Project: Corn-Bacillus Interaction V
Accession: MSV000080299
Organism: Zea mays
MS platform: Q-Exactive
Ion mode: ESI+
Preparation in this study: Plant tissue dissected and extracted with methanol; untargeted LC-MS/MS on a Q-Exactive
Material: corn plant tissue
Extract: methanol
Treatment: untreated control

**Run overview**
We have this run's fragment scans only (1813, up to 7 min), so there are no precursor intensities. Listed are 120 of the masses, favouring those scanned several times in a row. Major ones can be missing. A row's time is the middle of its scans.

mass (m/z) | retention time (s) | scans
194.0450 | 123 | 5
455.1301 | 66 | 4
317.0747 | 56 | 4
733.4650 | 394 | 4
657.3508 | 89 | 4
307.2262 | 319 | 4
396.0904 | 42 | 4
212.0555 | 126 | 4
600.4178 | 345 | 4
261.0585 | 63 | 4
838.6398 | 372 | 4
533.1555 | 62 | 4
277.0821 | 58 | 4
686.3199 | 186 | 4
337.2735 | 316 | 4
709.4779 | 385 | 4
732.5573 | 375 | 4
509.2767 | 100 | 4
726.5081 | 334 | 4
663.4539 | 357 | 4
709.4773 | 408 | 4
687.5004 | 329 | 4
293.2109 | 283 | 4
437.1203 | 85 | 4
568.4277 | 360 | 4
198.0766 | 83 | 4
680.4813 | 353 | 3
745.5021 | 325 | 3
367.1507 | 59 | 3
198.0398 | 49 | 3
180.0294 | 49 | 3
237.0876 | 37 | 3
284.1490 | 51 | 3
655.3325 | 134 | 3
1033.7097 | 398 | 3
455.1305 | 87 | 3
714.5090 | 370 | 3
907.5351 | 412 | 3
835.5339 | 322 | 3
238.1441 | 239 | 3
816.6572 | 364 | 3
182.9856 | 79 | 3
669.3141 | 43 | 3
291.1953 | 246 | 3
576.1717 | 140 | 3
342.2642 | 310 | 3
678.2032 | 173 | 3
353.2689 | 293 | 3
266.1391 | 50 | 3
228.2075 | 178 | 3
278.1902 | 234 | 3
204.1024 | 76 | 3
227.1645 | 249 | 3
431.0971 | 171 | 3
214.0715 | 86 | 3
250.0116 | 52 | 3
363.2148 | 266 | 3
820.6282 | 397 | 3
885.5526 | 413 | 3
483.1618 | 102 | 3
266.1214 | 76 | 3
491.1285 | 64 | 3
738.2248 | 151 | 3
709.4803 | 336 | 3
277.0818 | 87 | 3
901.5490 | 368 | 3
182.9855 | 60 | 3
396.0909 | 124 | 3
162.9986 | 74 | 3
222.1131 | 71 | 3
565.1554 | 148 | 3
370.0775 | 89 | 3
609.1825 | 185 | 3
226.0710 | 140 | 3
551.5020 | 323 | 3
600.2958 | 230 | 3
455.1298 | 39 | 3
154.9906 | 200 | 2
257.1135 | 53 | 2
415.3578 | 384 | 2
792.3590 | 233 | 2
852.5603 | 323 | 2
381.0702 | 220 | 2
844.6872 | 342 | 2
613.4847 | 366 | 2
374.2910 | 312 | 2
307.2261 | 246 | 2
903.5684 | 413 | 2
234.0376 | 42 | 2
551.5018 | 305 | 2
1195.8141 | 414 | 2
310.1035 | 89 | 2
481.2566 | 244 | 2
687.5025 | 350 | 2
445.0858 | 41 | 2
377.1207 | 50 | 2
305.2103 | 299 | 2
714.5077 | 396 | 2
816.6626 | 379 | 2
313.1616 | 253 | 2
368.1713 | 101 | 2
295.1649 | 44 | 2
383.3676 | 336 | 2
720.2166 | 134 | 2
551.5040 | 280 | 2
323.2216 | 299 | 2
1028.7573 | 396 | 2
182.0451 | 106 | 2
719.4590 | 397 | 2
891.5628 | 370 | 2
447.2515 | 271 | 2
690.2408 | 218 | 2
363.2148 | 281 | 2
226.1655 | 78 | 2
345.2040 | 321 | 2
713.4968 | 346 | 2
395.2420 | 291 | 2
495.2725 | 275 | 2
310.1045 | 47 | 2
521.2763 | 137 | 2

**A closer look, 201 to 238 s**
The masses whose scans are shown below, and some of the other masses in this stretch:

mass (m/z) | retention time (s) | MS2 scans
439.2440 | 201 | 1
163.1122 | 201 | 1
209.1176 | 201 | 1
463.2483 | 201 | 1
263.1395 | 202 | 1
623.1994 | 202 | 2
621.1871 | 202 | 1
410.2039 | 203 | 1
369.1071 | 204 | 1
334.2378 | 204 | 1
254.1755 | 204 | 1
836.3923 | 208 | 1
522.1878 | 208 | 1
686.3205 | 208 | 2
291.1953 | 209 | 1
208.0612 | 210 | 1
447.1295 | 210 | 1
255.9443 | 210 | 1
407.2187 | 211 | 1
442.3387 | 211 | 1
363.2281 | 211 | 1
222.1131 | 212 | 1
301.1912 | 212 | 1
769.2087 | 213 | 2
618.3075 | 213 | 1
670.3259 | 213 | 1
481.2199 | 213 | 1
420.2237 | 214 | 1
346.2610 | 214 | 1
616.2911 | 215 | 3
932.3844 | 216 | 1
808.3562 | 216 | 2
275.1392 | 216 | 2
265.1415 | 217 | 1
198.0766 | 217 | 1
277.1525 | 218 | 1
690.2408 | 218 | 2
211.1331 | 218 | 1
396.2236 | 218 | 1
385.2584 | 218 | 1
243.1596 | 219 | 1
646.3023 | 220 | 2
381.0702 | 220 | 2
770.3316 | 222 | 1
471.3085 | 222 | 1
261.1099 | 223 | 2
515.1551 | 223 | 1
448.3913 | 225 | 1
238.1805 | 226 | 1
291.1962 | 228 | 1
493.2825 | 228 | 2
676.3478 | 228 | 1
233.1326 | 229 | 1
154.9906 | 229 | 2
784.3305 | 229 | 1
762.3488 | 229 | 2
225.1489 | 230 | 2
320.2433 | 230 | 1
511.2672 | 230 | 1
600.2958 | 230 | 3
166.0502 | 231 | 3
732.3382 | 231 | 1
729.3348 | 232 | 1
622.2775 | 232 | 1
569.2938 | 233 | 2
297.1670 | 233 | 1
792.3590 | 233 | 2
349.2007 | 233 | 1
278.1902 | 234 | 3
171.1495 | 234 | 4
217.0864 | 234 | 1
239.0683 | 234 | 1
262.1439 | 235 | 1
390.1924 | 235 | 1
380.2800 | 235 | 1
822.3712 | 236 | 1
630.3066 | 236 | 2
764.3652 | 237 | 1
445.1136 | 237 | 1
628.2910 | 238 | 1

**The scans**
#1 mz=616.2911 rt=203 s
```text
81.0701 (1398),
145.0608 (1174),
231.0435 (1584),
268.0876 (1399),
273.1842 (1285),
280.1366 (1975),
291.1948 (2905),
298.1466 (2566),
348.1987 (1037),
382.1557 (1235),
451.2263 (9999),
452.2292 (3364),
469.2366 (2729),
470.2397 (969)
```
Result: Tentative composition C28H46N3O10S+. This ion alone may not settle the call. (p = 0.59).
Peaks: 469.2366 C23H37N2O6S+; 451.2263 C23H35N2O5S+; 382.1557 C18H26N2O5S+•; 348.1987 C20H30NO2S+; 298.1466 C15H24NO3S+; 291.1948 C18H27O3+; 280.1366 C15H22NO2S+; 273.1842 C18H25O2+; 268.0876 C18H10N3+; 145.0608 C5H9N2O3+; 81.0701 C6H9+

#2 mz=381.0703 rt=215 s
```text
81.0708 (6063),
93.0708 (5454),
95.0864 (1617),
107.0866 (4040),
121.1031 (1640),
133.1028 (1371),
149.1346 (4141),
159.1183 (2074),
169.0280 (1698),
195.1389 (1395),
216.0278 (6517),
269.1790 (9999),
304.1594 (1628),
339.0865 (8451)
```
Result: Small ions: 95.0864 C7H11+, 93.0708 C7H9+, 81.0708 C6H9+. No confident formula. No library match.

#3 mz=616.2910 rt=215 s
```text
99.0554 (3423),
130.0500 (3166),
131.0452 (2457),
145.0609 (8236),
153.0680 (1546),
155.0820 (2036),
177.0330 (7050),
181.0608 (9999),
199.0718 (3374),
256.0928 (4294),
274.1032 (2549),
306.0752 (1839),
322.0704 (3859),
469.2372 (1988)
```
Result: Small ions: 145.0609 C5H9N2O3+, 130.0500 C5H8NO3+, 99.0554 C4H7N2O+. No confident formula. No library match.

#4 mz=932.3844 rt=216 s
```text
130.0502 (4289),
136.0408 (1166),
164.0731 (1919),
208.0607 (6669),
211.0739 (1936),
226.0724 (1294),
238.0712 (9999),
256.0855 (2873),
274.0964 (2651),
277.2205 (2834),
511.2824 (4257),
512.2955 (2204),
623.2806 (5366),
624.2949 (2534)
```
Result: Small ions: 130.0502 C5H8NO3+. No confident formula. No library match.

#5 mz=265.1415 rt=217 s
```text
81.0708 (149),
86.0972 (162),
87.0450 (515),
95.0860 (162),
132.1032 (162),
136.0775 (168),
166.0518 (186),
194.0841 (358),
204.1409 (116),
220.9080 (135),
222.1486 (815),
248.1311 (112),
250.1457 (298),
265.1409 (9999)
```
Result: Small ions: 95.0860 C7H11+, 87.0450 C4H7O2+, 86.0972 C5H12N+, 81.0708 C6H9+. Often a marker: 86.0972 (leucine or isoleucine immonium); isomers are possible. No confident formula. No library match.

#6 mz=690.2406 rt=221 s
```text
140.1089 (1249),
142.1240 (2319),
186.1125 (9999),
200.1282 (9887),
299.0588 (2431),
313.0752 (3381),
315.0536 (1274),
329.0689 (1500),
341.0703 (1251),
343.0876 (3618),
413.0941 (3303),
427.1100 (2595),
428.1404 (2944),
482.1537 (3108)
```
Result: No confident formula. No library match.

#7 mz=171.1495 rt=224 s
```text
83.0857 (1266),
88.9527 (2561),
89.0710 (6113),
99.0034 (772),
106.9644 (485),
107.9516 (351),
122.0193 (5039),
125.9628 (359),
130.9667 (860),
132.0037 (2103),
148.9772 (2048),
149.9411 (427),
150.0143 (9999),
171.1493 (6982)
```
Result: Tentative composition C9H19N2O+. This spectrum alone may not be enough to confirm it. Some main peaks are unassigned, so the spectrum may be mixed.

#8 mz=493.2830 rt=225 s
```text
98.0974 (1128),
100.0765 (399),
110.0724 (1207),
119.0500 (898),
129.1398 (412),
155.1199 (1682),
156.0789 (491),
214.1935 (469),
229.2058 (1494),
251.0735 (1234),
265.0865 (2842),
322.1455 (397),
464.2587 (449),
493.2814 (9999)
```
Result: Tentatively O=C1C2c3cc(ccc3OC2c2ccc(O)cc2)C2CC(O)=NCCCN1CCCCNCCCN2 or a related isomer (C28H36N4O4, [M+H]+). (p = 0.52). Likely class: 2-arylbenzofuran flavonoids.
Peaks: 493.2814 C28H37N4O4+ (precursor); 322.1455 C20H20NO3+; 265.0865 C17H13O3+; 119.0500 C8H7O+; 100.0765 C5H10NO+; 98.0974 C6H12N+
Possible structures for C28H36N4O4 [M+H]+ (probability): O=C1C2c3cc(ccc3OC2c2ccc(O)cc2)C2CC(O)=NCCCN1CCCCNCCCN2 (0.37); O=C1CC2NCCCCNCCCN(CCCN1)C(=O)C1c3cc2ccc3OC1c1ccc(O)cc1 (0.08); O=C1CC2NCCCNCCCCN(CCCN1)C(=O)C=Cc1ccc(O)c(c1)Oc1ccc2cc1 (0.08); O=C1CC2NCCCNCCCCN(CCCN1)C(=O)C1c3c(cccc32)OC1c1ccc(O)cc1 (0.06); not listed (0.41)

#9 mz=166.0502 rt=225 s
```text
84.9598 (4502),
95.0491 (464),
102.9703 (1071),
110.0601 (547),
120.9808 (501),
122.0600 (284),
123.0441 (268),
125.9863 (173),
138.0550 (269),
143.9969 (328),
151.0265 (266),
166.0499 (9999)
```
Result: Reads as calcium adduct ion (CaC2H12N3O3+). (p = 0.59)

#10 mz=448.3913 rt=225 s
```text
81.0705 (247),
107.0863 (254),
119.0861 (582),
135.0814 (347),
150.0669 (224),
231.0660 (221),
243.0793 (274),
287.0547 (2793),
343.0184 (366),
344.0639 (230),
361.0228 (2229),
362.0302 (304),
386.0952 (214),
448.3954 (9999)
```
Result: Small ions: 135.0814 C9H11O+, 119.0861 C9H11+, 107.0863 C8H11+, 81.0705 C6H9+. No confident formula. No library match.

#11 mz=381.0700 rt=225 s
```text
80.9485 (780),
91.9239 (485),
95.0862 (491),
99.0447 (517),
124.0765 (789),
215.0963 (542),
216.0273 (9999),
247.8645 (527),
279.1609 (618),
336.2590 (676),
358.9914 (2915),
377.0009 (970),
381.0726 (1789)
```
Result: Small ions: 124.0765 C7H10NO+, 99.0447 C5H7O2+. No confident formula. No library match.

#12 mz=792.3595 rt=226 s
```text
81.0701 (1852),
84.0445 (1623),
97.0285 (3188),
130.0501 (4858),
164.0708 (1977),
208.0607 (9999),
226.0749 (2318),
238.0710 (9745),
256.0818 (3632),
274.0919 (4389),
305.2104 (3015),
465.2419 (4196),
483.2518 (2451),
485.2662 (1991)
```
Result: Small ions: 130.0501 C5H8NO3+, 97.0285 C5H5O2+, 84.0445 C4H6NO+, 81.0701 C6H9+. Often a marker: 84.0445 (glutamate or glutamine fragment); isomers are possible. No confident formula. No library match.

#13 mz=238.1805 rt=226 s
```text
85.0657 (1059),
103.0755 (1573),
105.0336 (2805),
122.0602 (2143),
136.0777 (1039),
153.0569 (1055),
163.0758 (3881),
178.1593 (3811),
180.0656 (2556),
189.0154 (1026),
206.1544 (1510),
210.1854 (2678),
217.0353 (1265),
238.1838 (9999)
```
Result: Mass differences fit CO to 210.1854, CH4O to 206.1544, C2H4O2 to 178.1593. Small ions: 122.0602 C7H8NO+, 103.0755 C5H11O2+, 85.0657 C5H9O+. Formula candidates: C14H24NO2+ 0.47. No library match.

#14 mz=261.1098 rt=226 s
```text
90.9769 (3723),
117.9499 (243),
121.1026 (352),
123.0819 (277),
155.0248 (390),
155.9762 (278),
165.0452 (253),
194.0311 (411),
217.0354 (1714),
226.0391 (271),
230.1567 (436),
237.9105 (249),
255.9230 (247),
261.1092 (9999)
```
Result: Tentative composition C13H18NaO4+. This scan alone may not settle the call.

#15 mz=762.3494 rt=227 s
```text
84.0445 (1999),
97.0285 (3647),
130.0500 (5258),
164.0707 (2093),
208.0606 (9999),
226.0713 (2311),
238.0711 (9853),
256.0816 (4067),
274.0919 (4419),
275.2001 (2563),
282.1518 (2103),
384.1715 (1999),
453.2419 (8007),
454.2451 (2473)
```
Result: Small ions: 130.0500 C5H8NO3+, 84.0445 C4H6NO+. Often a marker: 84.0445 (glutamate or glutamine fragment); isomers are possible. No confident formula. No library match.

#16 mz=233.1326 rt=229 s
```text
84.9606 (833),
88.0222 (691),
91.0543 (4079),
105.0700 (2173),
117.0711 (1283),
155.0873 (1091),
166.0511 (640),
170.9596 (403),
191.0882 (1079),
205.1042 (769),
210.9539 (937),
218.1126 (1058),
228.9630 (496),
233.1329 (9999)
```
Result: The ion is C18H17+. This scan alone may not settle the call.

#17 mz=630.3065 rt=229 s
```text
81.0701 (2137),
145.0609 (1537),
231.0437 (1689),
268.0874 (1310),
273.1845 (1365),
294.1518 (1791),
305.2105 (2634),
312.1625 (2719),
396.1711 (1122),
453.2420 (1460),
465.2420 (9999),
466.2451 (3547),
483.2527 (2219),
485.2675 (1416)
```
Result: Small ions: 145.0609 C5H9N2O3+, 81.0701 C6H9+. No confident formula. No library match.

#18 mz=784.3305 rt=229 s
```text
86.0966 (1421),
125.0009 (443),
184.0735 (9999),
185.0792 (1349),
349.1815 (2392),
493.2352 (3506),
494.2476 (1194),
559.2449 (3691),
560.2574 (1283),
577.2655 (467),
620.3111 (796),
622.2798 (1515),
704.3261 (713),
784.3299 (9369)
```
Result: Mass differences fit C6H10O5 to 622.2798. Small ions: 86.0966 C5H12N+. No confident formula. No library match.

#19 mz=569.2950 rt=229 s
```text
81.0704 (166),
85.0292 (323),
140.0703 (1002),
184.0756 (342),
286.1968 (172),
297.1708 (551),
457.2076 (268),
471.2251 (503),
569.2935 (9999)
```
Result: Small ions: 85.0292 C4H5O2+, 81.0704 C6H9+. No confident formula. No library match.

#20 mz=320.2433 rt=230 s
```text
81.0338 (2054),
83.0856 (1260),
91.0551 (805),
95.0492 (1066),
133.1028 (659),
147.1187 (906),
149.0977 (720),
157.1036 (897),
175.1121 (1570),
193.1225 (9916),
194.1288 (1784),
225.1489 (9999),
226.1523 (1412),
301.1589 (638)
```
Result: Tentative composition C16H34NO5+. This spectrum alone may not be enough to confirm it. (p = 0.69).
Peaks: 225.1489 C13H21O3+; 175.1121 C12H15O+; 95.0492 C6H7O+; 91.0551 C7H7+; 83.0856 C6H11+; 81.0338 C5H5O+

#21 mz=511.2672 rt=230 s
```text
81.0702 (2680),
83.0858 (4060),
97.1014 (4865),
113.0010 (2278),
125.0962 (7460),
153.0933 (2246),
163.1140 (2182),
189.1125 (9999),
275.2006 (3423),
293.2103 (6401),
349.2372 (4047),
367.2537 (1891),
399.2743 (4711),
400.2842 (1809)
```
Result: Small ions: 97.1014 C7H13+, 83.0858 C6H11+, 81.0702 C6H9+. No confident formula. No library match.

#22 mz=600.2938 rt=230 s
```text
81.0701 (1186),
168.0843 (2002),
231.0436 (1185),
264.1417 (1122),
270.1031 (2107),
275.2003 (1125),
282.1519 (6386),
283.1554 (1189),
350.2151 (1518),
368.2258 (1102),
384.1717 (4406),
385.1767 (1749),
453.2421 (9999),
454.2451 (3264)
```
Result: Tentative composition C28H46N3O9S+. This scan alone may not settle the call. (p = 0.72).
Peaks: 453.2421 C23H37N2O5S+; 384.1717 C18H28N2O5S+•; 368.2258 C20H34NO3S+; 350.2151 C20H32NO2S+; 282.1519 C15H24NO2S+; 275.2003 C18H27O2+; 270.1031 C18H12N3+; 264.1417 C15H22NOS+; 168.0843 C9H14NS+; 81.0701 C6H9+

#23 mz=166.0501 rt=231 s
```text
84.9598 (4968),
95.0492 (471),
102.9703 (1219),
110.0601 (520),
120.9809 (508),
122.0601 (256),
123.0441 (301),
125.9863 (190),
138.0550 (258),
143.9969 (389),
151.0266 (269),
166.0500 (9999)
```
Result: Reads as calcium adduct ion (CaC2H12N3O3+). (p = 0.59)

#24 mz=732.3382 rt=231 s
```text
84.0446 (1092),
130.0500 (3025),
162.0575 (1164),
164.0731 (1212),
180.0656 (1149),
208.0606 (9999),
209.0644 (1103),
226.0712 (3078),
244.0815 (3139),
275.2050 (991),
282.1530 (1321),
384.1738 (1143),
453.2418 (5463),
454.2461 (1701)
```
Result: Small ions: 130.0500 C5H8NO3+, 84.0446 C4H6NO+. No confident formula. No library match.

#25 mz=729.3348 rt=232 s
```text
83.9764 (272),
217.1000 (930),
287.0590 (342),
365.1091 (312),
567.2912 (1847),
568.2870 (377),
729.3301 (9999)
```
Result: C33H54NaO16+; most likely C33H54O16 as [M+Na]+. No structure assigned. This scan alone may not settle the call. (p = 0.71).
Peaks: 729.3301 C33H54NaO16+ (precursor); 365.1091 C14H21O11+

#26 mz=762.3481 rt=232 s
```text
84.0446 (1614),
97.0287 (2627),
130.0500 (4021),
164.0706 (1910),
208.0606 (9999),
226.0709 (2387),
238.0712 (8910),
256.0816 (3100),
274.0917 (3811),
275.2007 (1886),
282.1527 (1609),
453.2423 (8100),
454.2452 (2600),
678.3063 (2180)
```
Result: Small ions: 130.0500 C5H8NO3+, 97.0287 C5H5O2+, 84.0446 C4H6NO+. Often a marker: 84.0446 (glutamate or glutamine fragment); isomers are possible. No confident formula. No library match.

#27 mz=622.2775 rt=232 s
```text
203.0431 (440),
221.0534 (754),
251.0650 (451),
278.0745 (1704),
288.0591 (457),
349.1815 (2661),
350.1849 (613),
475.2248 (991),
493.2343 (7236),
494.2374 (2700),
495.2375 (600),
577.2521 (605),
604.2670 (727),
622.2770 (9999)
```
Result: Level 4: C32H35F3N7O3+.
Peaks: 622.2770 C32H35F3N7O3+ (precursor); 604.2670 C32H33F3N7O2+ (loss of H2O); 577.2521 C31H32F3N6O2+ (loss of CH3NO); 251.0650 C9H10F3N2O3+; 203.0431 C8H6F3N2O+

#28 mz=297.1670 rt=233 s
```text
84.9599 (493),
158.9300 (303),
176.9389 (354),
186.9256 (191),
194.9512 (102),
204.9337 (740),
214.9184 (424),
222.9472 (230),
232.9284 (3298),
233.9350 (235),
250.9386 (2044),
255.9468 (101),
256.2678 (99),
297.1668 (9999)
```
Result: Likely inorganic or metal-containing ion. (p = 0.80)

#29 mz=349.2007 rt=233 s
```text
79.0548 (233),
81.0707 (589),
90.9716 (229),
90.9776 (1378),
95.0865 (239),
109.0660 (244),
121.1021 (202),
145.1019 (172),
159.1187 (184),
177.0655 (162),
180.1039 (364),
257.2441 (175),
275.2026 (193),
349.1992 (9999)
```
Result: Tentative composition C20H29O5+.

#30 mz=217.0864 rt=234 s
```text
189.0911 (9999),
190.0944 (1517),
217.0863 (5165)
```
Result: Tentative composition C13H13O3+. (p = 0.63).
Peaks: 217.0863 C13H13O3+ (precursor); 189.0911 C12H13O2+ (loss of CO)

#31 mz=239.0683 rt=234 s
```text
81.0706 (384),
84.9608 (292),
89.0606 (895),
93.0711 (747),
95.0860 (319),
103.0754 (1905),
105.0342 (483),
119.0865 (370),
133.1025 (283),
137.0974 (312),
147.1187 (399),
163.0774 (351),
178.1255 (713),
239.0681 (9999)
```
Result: The ion is C13H12NaO3+. This ion alone may not settle the call.

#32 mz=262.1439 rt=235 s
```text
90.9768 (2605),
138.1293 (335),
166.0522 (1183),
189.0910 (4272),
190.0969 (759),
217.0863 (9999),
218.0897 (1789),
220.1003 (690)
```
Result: Tentative composition C15H20NO3+. (p = 0.80).
Peaks: 217.0863 C13H13O3+ (loss of C2H7N); 189.0910 C12H13O2+ (loss of C3H7NO)

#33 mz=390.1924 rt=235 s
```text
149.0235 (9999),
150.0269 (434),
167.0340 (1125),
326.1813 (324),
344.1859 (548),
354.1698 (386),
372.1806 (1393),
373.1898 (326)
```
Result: Tentative composition C21H28NO6+. (p = 0.85).
Peaks: 372.1806 C21H26NO5+ (loss of H2O); 344.1859 C20H26NO4+ (loss of CH2O2); 167.0340 C8H7O4+; 149.0235 C8H5O3+

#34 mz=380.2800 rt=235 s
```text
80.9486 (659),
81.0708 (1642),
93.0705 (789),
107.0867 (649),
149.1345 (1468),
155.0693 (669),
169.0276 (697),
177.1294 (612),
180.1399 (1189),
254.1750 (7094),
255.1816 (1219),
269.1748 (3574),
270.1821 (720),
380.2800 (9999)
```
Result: Formula candidates: C22H38NO4+ 0.76. Assuming C22H38NO4+: peaks explained: 269.1748 C15H25O4+, 254.1750 C14H24NO3+, 93.0705 C7H9+, 81.0708 C6H9+. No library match.

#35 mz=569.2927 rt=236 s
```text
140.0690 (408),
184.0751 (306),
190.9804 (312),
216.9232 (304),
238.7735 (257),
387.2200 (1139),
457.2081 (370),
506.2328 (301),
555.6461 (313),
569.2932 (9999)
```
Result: Tentative composition C27H46NaO11+. This ion alone may not settle the call.

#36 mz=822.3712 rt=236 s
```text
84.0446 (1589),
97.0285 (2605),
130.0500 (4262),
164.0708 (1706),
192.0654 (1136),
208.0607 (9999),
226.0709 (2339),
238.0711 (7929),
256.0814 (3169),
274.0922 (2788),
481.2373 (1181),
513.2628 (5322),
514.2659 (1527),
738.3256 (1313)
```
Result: Small ions: 130.0500 C5H8NO3+, 97.0285 C5H5O2+, 84.0446 C4H6NO+. Often a marker: 84.0446 (glutamate or glutamine fragment); isomers are possible. No confident formula. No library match.

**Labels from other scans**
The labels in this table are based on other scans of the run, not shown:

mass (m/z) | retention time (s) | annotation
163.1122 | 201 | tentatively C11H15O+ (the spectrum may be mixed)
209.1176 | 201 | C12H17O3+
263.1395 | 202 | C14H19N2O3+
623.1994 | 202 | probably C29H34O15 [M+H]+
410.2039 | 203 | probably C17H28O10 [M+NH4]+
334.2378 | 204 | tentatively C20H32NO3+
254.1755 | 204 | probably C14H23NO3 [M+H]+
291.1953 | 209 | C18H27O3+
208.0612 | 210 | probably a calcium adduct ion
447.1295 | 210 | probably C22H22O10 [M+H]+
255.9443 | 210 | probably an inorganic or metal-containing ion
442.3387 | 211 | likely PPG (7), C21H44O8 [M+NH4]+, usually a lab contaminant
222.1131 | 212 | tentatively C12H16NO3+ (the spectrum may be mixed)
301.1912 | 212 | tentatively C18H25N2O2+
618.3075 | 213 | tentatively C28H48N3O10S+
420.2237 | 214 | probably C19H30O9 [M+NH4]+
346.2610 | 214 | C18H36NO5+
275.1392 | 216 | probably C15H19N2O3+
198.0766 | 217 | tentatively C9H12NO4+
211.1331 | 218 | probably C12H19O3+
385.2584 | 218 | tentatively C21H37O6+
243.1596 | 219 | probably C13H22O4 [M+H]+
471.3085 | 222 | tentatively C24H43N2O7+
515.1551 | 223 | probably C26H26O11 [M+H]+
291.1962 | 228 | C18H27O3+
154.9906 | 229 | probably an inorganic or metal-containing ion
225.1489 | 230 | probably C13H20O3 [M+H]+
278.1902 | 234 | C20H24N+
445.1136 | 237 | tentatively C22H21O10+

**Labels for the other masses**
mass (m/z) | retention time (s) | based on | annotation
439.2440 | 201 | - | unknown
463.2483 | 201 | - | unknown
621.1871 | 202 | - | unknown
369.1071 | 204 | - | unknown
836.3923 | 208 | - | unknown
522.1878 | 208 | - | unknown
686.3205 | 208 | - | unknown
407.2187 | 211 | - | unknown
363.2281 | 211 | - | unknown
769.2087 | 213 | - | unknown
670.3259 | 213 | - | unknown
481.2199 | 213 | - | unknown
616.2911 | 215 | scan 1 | tentatively C28H46N3O10S+
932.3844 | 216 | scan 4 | unknown
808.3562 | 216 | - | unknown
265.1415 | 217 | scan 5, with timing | probably [M+Na]+ of the molecule that gives 243.1596 (C13H22O4)
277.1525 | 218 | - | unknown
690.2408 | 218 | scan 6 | unknown
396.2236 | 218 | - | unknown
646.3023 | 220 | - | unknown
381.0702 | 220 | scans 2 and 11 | unknown
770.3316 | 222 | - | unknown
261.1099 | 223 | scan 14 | tentatively C13H18NaO4+
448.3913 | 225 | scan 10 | unknown
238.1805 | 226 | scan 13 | unknown
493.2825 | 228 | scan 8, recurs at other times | tentatively O=C1C2c3cc(ccc3OC2c2ccc(O)cc2)C2CC(O)=NCCCN1CCCCNCCCN2 or an isomer, C28H36N4O4 [M+H]+ (perhaps background, or a peak's tail)
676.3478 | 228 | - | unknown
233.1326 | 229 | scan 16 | probably C18H17+
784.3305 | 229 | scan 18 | unknown
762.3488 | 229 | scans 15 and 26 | unknown
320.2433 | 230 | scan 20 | tentatively C16H34NO5+
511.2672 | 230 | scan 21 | unknown
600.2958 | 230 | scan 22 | tentatively C28H46N3O9S+
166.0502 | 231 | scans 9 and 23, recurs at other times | probably a calcium adduct ion (perhaps background, or a peak's tail)
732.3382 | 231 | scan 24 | unknown
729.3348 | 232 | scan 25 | probably C33H54O16 [M+Na]+
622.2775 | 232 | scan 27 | C32H35F3N7O3+
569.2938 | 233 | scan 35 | tentatively C27H46NaO11+
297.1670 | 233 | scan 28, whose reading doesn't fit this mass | unknown
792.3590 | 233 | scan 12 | unknown
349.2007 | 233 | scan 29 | tentatively C20H29O5+
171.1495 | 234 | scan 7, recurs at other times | tentatively C9H19N2O+ (the spectrum may be mixed) (perhaps background, or a peak's tail)
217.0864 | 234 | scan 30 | tentatively C13H13O3+
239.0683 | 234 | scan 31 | probably C13H12NaO3+
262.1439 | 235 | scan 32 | tentatively C15H20NO3+
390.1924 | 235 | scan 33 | tentatively C21H28NO6+
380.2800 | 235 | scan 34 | unknown
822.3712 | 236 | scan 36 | unknown
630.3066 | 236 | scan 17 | unknown
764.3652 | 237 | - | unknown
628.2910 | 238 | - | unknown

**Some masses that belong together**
- At 219 s, 2 masses probably come from one molecule, C13H22O4: 243.1596 [M+H]+ and 265.1415 [M+Na]+.